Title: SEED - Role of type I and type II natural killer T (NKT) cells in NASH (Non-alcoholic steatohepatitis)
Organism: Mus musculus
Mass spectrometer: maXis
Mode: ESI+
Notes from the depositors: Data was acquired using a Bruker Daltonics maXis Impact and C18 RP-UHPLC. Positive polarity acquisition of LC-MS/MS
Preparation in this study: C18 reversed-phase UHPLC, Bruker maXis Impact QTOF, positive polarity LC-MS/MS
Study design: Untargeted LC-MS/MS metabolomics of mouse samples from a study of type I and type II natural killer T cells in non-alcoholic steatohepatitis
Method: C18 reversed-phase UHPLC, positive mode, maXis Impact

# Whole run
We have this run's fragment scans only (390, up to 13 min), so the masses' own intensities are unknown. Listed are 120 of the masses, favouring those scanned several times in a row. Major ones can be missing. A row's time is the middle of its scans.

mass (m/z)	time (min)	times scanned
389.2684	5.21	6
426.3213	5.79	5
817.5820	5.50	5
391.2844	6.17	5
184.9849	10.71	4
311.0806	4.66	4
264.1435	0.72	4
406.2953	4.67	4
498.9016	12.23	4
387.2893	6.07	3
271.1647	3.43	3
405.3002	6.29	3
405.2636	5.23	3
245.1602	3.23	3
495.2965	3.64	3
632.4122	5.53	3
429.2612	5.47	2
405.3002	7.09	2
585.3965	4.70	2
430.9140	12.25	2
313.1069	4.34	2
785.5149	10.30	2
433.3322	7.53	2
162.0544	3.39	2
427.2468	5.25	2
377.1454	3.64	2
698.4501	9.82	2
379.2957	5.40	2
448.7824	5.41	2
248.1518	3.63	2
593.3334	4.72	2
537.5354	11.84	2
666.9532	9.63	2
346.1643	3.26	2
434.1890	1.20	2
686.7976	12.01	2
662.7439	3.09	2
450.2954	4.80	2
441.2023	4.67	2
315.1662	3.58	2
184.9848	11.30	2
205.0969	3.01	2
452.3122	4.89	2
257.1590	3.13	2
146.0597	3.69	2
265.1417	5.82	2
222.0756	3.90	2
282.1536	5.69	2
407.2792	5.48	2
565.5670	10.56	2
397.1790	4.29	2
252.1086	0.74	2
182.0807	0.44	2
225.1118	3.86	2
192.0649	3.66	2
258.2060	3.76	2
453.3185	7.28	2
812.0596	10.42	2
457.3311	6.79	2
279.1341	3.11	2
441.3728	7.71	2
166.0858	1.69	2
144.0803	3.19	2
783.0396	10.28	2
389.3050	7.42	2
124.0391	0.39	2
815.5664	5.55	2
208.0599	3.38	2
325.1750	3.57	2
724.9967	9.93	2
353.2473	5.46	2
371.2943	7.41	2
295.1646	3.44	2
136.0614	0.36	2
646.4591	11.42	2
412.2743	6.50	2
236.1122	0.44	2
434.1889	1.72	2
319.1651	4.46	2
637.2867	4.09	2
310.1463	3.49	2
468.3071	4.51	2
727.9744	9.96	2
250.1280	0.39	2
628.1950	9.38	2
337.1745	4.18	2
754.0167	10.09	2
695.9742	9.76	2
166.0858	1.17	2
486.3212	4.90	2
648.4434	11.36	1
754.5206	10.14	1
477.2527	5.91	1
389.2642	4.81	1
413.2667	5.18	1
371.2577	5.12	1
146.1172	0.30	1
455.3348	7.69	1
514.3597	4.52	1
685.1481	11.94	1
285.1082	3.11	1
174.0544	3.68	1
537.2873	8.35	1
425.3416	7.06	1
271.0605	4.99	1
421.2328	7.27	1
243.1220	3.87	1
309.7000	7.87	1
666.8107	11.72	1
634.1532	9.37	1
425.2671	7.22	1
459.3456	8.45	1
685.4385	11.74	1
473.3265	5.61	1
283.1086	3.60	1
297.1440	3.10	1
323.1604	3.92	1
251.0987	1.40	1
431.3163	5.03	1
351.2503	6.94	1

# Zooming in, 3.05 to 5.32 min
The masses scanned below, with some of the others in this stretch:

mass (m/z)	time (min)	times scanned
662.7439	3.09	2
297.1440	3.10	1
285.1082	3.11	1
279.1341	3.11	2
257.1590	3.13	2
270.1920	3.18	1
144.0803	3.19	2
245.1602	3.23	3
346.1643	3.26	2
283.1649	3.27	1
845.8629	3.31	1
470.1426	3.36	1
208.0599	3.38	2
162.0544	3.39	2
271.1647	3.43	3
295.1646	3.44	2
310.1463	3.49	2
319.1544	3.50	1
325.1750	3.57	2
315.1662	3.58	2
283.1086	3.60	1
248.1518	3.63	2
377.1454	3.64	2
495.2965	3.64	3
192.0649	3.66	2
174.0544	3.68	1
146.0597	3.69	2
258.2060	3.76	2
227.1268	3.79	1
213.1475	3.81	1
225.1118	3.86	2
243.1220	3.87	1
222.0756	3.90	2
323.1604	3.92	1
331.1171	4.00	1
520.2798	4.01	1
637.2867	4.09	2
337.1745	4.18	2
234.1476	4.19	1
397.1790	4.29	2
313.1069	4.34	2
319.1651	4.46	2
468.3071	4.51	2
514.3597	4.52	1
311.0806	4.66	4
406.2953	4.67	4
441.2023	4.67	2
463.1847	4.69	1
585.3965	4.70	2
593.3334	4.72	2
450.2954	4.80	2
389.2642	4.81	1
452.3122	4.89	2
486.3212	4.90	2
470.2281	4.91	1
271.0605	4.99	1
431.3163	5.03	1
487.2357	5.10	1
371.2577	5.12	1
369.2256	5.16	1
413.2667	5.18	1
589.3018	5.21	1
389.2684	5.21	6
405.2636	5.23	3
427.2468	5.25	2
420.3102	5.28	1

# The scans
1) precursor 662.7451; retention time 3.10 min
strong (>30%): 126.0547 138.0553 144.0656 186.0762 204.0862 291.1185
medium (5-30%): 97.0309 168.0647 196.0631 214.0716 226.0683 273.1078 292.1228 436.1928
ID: Low-mass fragments fit 144.0656 C6H10NO3+, 138.0553 C7H8NO2+, 126.0547 C6H8NO2+.

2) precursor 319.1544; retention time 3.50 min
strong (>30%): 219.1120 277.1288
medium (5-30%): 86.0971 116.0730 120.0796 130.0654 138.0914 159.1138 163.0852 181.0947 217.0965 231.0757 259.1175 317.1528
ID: Low-mass fragments fit 138.0914 C8H12NO+, 130.0654 C9H8N+, 120.0796 C8H10N+, 86.0971 C5H12N+.

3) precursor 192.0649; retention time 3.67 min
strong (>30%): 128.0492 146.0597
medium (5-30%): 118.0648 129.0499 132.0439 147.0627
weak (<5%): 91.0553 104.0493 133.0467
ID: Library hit: (2-oxo-2,3-dihydro-1H-indol-3-yl)acetic acid; C10H9NO3; [M+H]+; O=C(O)CC1C(=O)Nc2ccccc21. The spectrum does not separate it from 2-oxo-1,2,3,4-tetrahydroquinoline-4-carboxylic acid (O=C1CC(C(=O)O)c2ccccc2N1).
Annotated peaks: 146.0597 C9H8NO+ | 132.0439 C8H6NO+ | 128.0492 C9H6N+ | 118.0648 C8H8N+ | 104.0493 C7H6N+

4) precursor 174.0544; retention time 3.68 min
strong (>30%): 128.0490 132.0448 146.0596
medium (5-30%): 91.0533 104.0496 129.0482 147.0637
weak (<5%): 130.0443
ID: Comes out with scan 3, and the two masses fit one molecule, C10H9NO3, as [M+H]+ there and [M+H-H2O]+ here. That would make the ion C10H8NO2+.
Annotated peaks: 146.0596 C9H8NO+ | 132.0448 C8H6NO+ | 128.0490 C9H6N+ | 104.0496 C7H6N+ | 91.0533 C7H7+

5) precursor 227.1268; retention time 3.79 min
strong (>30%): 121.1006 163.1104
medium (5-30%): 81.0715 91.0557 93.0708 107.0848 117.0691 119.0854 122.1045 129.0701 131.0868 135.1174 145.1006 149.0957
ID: Precursor loses CH2O2 + H2O to 163.1104. Low-mass fragments fit 135.1174 C10H15+, 121.1006 C9H13+, 119.0854 C9H11+, 107.0848 C8H11+.

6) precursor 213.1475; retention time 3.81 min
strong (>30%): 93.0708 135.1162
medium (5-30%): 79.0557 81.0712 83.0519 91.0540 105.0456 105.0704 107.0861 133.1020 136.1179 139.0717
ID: Best ion formula, uncertain: C12H21O3+. A better scan would help confirm this. (p = 0.82).
Annotated peaks: 135.1162 C10H15+ | 107.0861 C8H11+ | 105.0704 C8H9+ | 91.0540 C7H7+
Possible structures for C12H20O3 [M+H]+ (probability): 14% Dihydrojasmonic Acid, CCCCCC1C(=O)CCC1CC(=O)O | 86% none of these

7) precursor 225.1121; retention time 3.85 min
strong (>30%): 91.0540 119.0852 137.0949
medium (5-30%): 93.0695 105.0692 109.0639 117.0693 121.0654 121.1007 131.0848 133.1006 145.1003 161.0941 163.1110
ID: Ion formula C12H17O4+; adduct and structure open. (p = 1.00).
Annotated peaks: 163.1110 C11H15O+ | 145.1003 C11H13+ | 137.0949 C9H13O+ | 133.1006 C10H13+ | 131.0848 C10H11+ | 121.1007 C9H13+ | 121.0654 C8H9O+ | 119.0852 C9H11+ | 117.0693 C9H9+ | 109.0639 C7H9O+ | 105.0692 C8H9+ | 93.0695 C7H9+ | 91.0540 C7H7+

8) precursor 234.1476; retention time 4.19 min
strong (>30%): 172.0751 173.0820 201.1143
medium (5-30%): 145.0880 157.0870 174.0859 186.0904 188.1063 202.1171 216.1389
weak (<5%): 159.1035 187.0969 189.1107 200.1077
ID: Ion formula C14H20NO2+; adduct and structure open. (p = 1.00).
Annotated peaks: 216.1389 C14H18NO+ | 201.1143 C13H15NO+• | 188.1063 C12H14NO+ | 186.0904 C12H12NO+ | 172.0751 C11H10NO+ | 145.0880 C10H11N+•

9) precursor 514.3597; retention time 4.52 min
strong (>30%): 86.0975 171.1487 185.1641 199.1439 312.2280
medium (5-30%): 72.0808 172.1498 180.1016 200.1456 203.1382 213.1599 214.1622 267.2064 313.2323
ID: Likely formula C25H47N5O6 ([M+H]+, ion C25H48N5O6+). (p = 0.77).
Annotated peaks: 312.2280 C16H30N3O3+ | 267.2064 C15H27N2O2+ | 213.1599 C11H21N2O2+ | 203.1382 C9H19N2O3+ | 199.1439 C10H19N2O2+ | 185.1641 C10H21N2O+ | 180.1016 C10H14NO2+ | 171.1487 C9H19N2O+ | 72.0808 C4H10N+
Possible structures for C25H47N5O6 [M+H]+ (probability): 23% CCC(NC(=O)C(NC(=O)C(N)C(C)C)C(C)C)C(=O)NC(CC(C)C)C(=O)NC(C(=O)O)C(C)C | 20% CC(C)C(N)C(=O)NC(C(=O)NC(C(=O)NC(C(=O)NC(C(=O)O)C(C)C)C(C)C)C(C)C)C(C)C | 5% CCC(C)C(NC(=O)CNC(=O)C(C)(C)NC(=O)C(N)CC(C)C)C(=O)NC(CC(C)C)C(=O)OC | 52% none of these

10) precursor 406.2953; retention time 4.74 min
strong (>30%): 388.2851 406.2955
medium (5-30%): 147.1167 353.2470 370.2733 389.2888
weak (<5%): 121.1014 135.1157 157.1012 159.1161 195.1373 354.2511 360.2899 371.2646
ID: Likely formula C24H39NO4 ([M+H]+, ion C24H40NO4+). (p = 0.78).
Annotated peaks: 406.2955 C24H40NO4+ precursor | 388.2851 C24H38NO3+ | 370.2733 C24H36NO2+ | 360.2899 C23H38NO2+ | 353.2470 C24H33O2+ | 195.1373 C12H19O2+ | 159.1161 C12H15+ | 157.1012 C12H13+ | 147.1167 C11H15+ | 135.1157 C10H15+ | 121.1014 C9H13+
Possible structures for C24H39NO4 [M+H]+ (probability): 13% CC(CCC(=O)O)C1CCC2C3C(=NO)CC4CC(O)CCC4(C)C3CCC12C | 10% CC(CCC(=O)O)C1CCC2C3NC(=O)CC4CC(O)CCC4(C)C3CCC12C | 6% CC(CCC(=O)O)C1CCC2C3CCC4CC(O)CCC4(C)C3CC(=O)NC12C | 6% CC(CCC(=O)O)C1CCC2C3C(N)C(=O)C4CC(O)CCC4(C)C3CCC12C (in silico) | 4% CC(CCC(=O)O)C1CCC2C1(C)CCC1C3(C)CCC(O)CC3CC(=O)C12N | 61% none of these

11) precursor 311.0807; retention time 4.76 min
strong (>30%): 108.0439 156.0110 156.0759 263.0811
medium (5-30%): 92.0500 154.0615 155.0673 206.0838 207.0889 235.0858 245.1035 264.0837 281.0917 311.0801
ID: [M+H]+ of C12H14N4O4S, probably Sulfadimethoxine, COc1cc(NS(=O)(=O)c2ccc(N)cc2)nc(OC)n1. (p = 0.73).
Annotated peaks: 311.0801 C12H15N4O4S+ precursor | 245.1035 C12H13N4O2+ | 207.0889 C11H13NO3+• | 156.0759 C6H10N3O2+ | 156.0110 C6H6NO2S+ | 154.0615 C6H8N3O2+ | 108.0439 C6H6NO+ | 92.0500 C6H6N+
Possible structures for C12H14N4O4S [M+H]+ (probability): 73% Sulfadimethoxine, COc1cc(NS(=O)(=O)c2ccc(N)cc2)nc(OC)n1 | 11% sulphamoprine, COc1cc(OC)nc(NS(=O)(=O)c2ccc(N)cc2)n1 | 9% Sulfadoxine, COc1ncnc(NS(=O)(=O)c2ccc(N)cc2)c1OC | 7% none of these

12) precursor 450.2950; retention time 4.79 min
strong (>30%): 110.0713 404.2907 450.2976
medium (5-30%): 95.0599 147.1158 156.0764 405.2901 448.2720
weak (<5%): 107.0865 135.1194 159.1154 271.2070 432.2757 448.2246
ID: Likely formula C24H39N3O5 ([M+H]+, ion C24H40N3O5+). (p = 0.77). Likely class: Carboxylic acids and derivatives.
Annotated peaks: 450.2976 C24H40N3O5+ precursor | 404.2907 C23H38N3O3+ | 156.0764 C6H10N3O2+ | 147.1158 C11H15+ | 110.0713 C5H8N3+ | 95.0599 C5H7N2+

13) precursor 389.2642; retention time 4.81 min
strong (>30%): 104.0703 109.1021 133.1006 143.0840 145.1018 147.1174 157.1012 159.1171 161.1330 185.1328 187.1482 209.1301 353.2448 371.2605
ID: Low-mass fragments fit 159.1171 C12H15+, 157.1012 C12H13+, 133.1006 C10H13+, 104.0703 C4H10NO2+.

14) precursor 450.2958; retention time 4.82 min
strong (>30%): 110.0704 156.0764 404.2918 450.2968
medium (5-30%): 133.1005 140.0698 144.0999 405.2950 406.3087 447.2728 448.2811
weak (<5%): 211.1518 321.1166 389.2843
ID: Likely formula C24H39N3O5 ([M+H]+, ion C24H40N3O5+). A better scan would help confirm this. (p = 0.75).
Annotated peaks: 450.2968 C24H40N3O5+ precursor | 404.2918 C23H38N3O3+ | 156.0764 C6H10N3O2+ | 140.0698 C7H10NO2+ | 133.1005 C10H13+ | 110.0704 C5H8N3+

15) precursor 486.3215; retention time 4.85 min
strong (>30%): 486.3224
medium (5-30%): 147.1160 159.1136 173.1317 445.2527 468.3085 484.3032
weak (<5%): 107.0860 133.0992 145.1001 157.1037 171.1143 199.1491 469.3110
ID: Best ion formula, uncertain: C29H44NO5+.

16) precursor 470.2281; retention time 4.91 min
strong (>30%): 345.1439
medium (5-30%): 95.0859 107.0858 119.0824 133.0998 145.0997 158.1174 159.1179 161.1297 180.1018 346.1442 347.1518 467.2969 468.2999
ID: Low-mass fragments fit 158.1174 C8H16NO2+, 107.0858 C8H11+, 95.0859 C7H11+.

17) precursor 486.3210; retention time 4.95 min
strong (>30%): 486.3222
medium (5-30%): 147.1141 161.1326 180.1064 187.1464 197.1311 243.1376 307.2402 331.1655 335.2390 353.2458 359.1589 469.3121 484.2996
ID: Best ion formula, uncertain: C29H44NO5+.

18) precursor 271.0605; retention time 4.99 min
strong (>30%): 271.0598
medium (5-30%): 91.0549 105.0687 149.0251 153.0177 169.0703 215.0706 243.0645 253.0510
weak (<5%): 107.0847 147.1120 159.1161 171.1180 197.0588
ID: Ion formula C15H11O5+; adduct and structure open.

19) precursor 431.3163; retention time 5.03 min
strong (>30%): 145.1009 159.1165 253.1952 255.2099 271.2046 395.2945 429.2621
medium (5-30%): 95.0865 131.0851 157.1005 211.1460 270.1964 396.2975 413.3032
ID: Ion formula C27H43O4+; adduct and structure open. (p = 0.98).
Annotated peaks: 413.3032 C27H41O3+ | 395.2945 C27H39O2+ | 271.2046 C19H27O+ | 270.1964 C19H26O+• | 255.2099 C19H27+ | 253.1952 C19H25+ | 159.1165 C12H15+ | 157.1005 C12H13+ | 145.1009 C11H13+ | 131.0851 C10H11+

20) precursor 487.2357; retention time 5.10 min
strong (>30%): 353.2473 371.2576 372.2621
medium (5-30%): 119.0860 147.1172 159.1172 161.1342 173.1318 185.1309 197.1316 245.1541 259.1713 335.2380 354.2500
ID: Best ion formula, uncertain: C24H39O8S+. A better scan would help confirm this. Much of the strong signal is not assigned to this ion.

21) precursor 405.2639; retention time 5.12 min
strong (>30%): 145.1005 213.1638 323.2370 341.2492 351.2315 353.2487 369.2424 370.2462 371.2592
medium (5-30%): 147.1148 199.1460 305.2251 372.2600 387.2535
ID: Ion formula C24H37O5+; adduct and structure open. (p = 1.00).
Annotated peaks: 387.2535 C24H35O4+ | 369.2424 C24H33O3+ | 351.2315 C24H31O2+ | 323.2370 C23H31O+ | 305.2251 C23H29+ | 213.1638 C16H21+ | 145.1005 C11H13+

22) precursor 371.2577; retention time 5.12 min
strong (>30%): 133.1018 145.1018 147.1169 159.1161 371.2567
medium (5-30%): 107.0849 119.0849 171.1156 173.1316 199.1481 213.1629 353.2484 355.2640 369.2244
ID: Likely formula C24H38O5 ([M+H-2H2O]+, ion C24H35O3+). (p = 0.74). Likely class: Steroids and steroid derivatives.
Annotated peaks: 371.2567 C24H35O3+ precursor | 353.2484 C24H33O2+ | 213.1629 C16H21+ | 199.1481 C15H19+ | 173.1316 C13H17+ | 171.1156 C13H15+ | 159.1161 C12H15+ | 147.1169 C11H15+ | 145.1018 C11H13+ | 133.1018 C10H13+ | 119.0849 C9H11+ | 107.0849 C8H11+

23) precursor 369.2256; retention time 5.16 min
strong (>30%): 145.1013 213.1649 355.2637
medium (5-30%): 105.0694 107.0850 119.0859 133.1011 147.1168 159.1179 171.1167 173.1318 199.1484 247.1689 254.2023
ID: Low-mass fragments fit 173.1318 C13H17+, 171.1167 C13H15+, 147.1168 C11H15+, 145.1013 C11H13+, 133.1011 C10H13+, 119.0859 C9H11+, 107.0850 C8H11+, 105.0694 C8H9+.

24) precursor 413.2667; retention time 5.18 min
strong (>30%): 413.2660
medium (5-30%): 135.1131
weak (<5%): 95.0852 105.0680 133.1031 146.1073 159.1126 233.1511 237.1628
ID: Best ion formula, uncertain: C24H38NaO4+.

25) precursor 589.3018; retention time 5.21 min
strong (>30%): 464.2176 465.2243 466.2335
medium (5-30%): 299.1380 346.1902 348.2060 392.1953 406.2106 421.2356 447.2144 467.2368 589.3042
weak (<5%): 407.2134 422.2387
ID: Likely formula C33H40N4O6 ([M+H]+, ion C33H41N4O6+). (p = 0.86).
Annotated peaks: 589.3042 C33H41N4O6+ precursor | 466.2335 C26H32N3O5+ | 464.2176 C26H30N3O5+ | 447.2144 C28H31O5+ | 406.2106 C24H28N3O3+ | 392.1953 C23H26N3O3+ | 348.2060 C22H26N3O+ | 346.1902 C22H24N3O+ | 299.1380 C17H19N2O3+
Possible structures for C33H40N4O6 [M+H]+ (probability): 13% CC=C1C(=CC2=NC(=Cc3[nH]c(CC4NC(=O)C(CC)=C4C)c(C)c3CCC(=O)O)C(CCC(=O)O)=C2C)NC(=O)C1C (in silico) | 87% none of these

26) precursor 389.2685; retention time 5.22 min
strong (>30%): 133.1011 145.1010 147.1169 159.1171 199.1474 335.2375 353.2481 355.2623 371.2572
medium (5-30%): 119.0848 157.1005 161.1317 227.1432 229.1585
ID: Likely formula C24H40O6 ([M+H-2H2O]+, ion C24H37O4+). (p = 0.81).
Annotated peaks: 371.2572 C24H35O3+ | 353.2481 C24H33O2+ | 335.2375 C24H31O+ | 229.1585 C16H21O+ | 227.1432 C16H19O+ | 199.1474 C15H19+ | 161.1317 C12H17+ | 159.1171 C12H15+ | 157.1005 C12H13+ | 147.1169 C11H15+ | 145.1010 C11H13+ | 133.1011 C10H13+ | 119.0848 C9H11+
Possible structures (probability): 11% 3beta,7alpha,12alpha-Trihydroxychol-5-en-24-oic Acid, CC(CCC(=O)O)C1CCC2C3C(O)C=C4CC(O)CCC4(C)C3CC(O)C12C as [M+H-H2O]+ | 5% CC(CCC(=O)O)C1CCC2C3C(O)C(O)C4CC(O)CCC4(C)C3CC(O)C12C as [M+H-2H2O]+ | 4% CC(CCC(=O)O)C1CCC2C3C(=O)C(O)C4CC(O)CCC4(C)C3CCC12C as [M+H-H2O]+ | 80% none of these

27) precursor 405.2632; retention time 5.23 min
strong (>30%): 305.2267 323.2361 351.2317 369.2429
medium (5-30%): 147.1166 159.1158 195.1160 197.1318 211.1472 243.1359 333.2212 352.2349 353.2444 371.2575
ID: [M+H]+ of 3a-7,12-diketo-cholanic-acid (C24H36O5); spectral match. CC(CCC(=O)O)C1CCC2C3C(=O)CC4CC(O)CCC4(C)C3CC(=O)C12C.
Annotated peaks: 369.2429 C24H33O3+ | 351.2317 C24H31O2+ | 333.2212 C24H29O+ | 323.2361 C23H31O+ | 305.2267 C23H29+ | 211.1472 C16H19+ | 197.1318 C15H17+ | 195.1160 C15H15+ | 159.1158 C12H15+ | 147.1166 C11H15+

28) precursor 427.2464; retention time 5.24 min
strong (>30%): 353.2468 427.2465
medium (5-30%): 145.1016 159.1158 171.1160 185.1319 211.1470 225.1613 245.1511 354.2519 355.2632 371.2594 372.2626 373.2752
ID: Appears at about the same time as scan 27, and together they fit one molecule, C24H36O5, as [M+H]+ there and [M+Na]+ here. [M+Na]+ of C24H36O5; probably 3a-7,12-diketo-cholanic-acid, CC(CCC(=O)O)C1CCC2C3C(=O)CC4CC(O)CCC4(C)C3CC(=O)C12C or a near isomer. (p = 0.76). Likely class: Steroids and steroid derivatives. This ion alone may not settle the call.
Annotated peaks: 427.2465 C24H36NaO5+ precursor | 353.2468 C24H33O2+ | 245.1511 C14H22NaO2+ | 211.1470 C16H19+ | 185.1319 C14H17+ | 171.1160 C13H15+ | 159.1158 C12H15+ | 145.1016 C11H13+

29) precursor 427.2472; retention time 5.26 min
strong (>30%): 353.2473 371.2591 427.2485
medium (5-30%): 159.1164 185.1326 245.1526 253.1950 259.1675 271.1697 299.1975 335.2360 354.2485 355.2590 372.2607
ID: Appears at about the same time as scan 27, and together they fit one molecule, C24H36O5, as [M+H]+ there and [M+Na]+ here. [M+Na]+ of C24H36O5; probably 3a-7,12-diketo-cholanic-acid, CC(CCC(=O)O)C1CCC2C3C(=O)CC4CC(O)CCC4(C)C3CC(=O)C12C or a near isomer. This ion alone may not settle the call. (p = 0.71).
Annotated peaks: 427.2485 C24H36NaO5+ precursor | 355.2590 C22H36NaO2+ | 353.2473 C24H33O2+ | 335.2360 C24H31O+ | 299.1975 C18H28NaO2+ | 271.1697 C18H23O2+ | 253.1950 C19H25+ | 245.1526 C16H21O2+ | 185.1326 C14H17+ | 159.1164 C12H15+

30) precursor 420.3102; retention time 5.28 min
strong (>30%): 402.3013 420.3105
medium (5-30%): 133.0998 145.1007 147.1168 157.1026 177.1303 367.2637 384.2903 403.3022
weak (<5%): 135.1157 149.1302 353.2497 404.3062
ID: Likely formula C25H41NO4 ([M+H]+, ion C25H42NO4+). (p = 0.73).
Annotated peaks: 420.3105 C25H42NO4+ precursor | 402.3013 C25H40NO3+ | 384.2903 C25H38NO2+ | 367.2637 C25H35O2+ | 147.1168 C11H15+ | 145.1007 C11H13+ | 135.1157 C10H15+

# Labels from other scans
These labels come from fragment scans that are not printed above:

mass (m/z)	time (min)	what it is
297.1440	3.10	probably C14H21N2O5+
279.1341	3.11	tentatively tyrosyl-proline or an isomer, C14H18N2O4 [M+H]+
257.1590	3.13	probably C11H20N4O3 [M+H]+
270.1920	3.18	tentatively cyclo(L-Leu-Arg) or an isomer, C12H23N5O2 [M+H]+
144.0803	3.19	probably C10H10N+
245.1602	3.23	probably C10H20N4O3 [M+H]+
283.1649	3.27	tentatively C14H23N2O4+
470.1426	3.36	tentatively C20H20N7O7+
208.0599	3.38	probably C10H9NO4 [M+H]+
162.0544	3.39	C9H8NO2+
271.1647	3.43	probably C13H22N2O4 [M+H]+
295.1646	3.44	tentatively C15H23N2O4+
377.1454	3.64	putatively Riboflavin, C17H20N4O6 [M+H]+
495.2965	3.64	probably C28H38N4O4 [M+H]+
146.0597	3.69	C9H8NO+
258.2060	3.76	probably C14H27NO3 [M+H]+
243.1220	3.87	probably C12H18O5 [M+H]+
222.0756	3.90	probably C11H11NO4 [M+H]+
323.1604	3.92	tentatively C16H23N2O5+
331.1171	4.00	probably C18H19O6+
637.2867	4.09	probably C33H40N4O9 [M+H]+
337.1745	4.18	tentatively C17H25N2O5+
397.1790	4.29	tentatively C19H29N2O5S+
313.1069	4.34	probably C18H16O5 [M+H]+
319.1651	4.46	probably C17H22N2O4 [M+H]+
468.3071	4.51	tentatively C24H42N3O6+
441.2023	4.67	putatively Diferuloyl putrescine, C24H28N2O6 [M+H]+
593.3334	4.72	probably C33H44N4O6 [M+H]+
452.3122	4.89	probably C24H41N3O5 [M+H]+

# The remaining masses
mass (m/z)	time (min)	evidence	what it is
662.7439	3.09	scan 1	unknown
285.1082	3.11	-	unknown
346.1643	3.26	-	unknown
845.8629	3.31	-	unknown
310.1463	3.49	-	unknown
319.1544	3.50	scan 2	unknown
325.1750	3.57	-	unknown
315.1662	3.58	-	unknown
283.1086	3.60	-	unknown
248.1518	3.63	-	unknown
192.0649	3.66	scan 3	putatively (2-oxo-2,3-dihydro-1H-indol-3-yl)acetic acid or an isomer, C10H9NO3 [M+H]+
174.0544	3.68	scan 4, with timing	probably [M+H-H2O]+ of the molecule that gives 192.0649 (putatively (2-oxo-2,3-dihydro-1H-indol-3-yl)acetic acid or an isomer)
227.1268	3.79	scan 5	unknown
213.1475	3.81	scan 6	tentatively C12H21O3+
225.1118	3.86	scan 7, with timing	probably [M+H-H2O]+ of the molecule that gives 243.1220 (C12H18O5)
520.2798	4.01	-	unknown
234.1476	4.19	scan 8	C14H20NO2+
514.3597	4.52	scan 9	probably C25H47N5O6 [M+H]+
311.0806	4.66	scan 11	likely Sulfadimethoxine, C12H14N4O4S [M+H]+, often an added standard
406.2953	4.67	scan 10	probably C24H39NO4 [M+H]+
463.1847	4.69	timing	probably [M+Na]+ of the molecule that gives 441.2023 (putatively Diferuloyl putrescine)
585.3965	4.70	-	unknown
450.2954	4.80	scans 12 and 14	probably C24H39N3O5 [M+H]+
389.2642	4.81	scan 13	unknown
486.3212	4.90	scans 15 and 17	tentatively C29H44NO5+
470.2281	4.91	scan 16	unknown
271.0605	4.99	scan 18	probably C15H11O5+
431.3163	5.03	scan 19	C27H43O4+
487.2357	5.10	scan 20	tentatively C24H39O8S+ (the spectrum may be mixed)
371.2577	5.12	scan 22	probably C24H38O5 [M+H-2H2O]+
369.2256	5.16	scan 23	unknown
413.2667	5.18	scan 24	tentatively C24H38NaO4+
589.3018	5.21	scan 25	probably C33H40N4O6 [M+H]+
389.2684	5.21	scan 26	probably C24H40O6 [M+H-2H2O]+
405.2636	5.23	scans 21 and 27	putatively 3a-7,12-diketo-cholanic-acid, C24H36O5 [M+H]+
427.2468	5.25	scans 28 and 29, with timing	probably [M+Na]+ of the molecule that gives 405.2636 (putatively 3a-7,12-diketo-cholanic-acid)
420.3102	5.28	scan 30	probably C25H41NO4 [M+H]+

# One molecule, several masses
- At 3.66 min, 2 masses probably come from one molecule, putatively (2-oxo-2,3-dihydro-1H-indol-3-yl)acetic acid or an isomer (C10H9NO3): 192.0649 [M+H]+ and 174.0544 [M+H-H2O]+.
- At 3.87 min, 2 masses probably come from one molecule, C12H18O5: 243.1220 [M+H]+ and 225.1118 [M+H-H2O]+.
- At 4.67 min, 2 masses probably come from one molecule, putatively Diferuloyl putrescine (C24H28N2O6): 441.2023 [M+H]+ and 463.1847 [M+Na]+.
- At 5.23 min, 2 masses probably come from one molecule, putatively 3a-7,12-diketo-cholanic-acid (C24H36O5): 405.2636 [M+H]+ and 427.2468 [M+Na]+.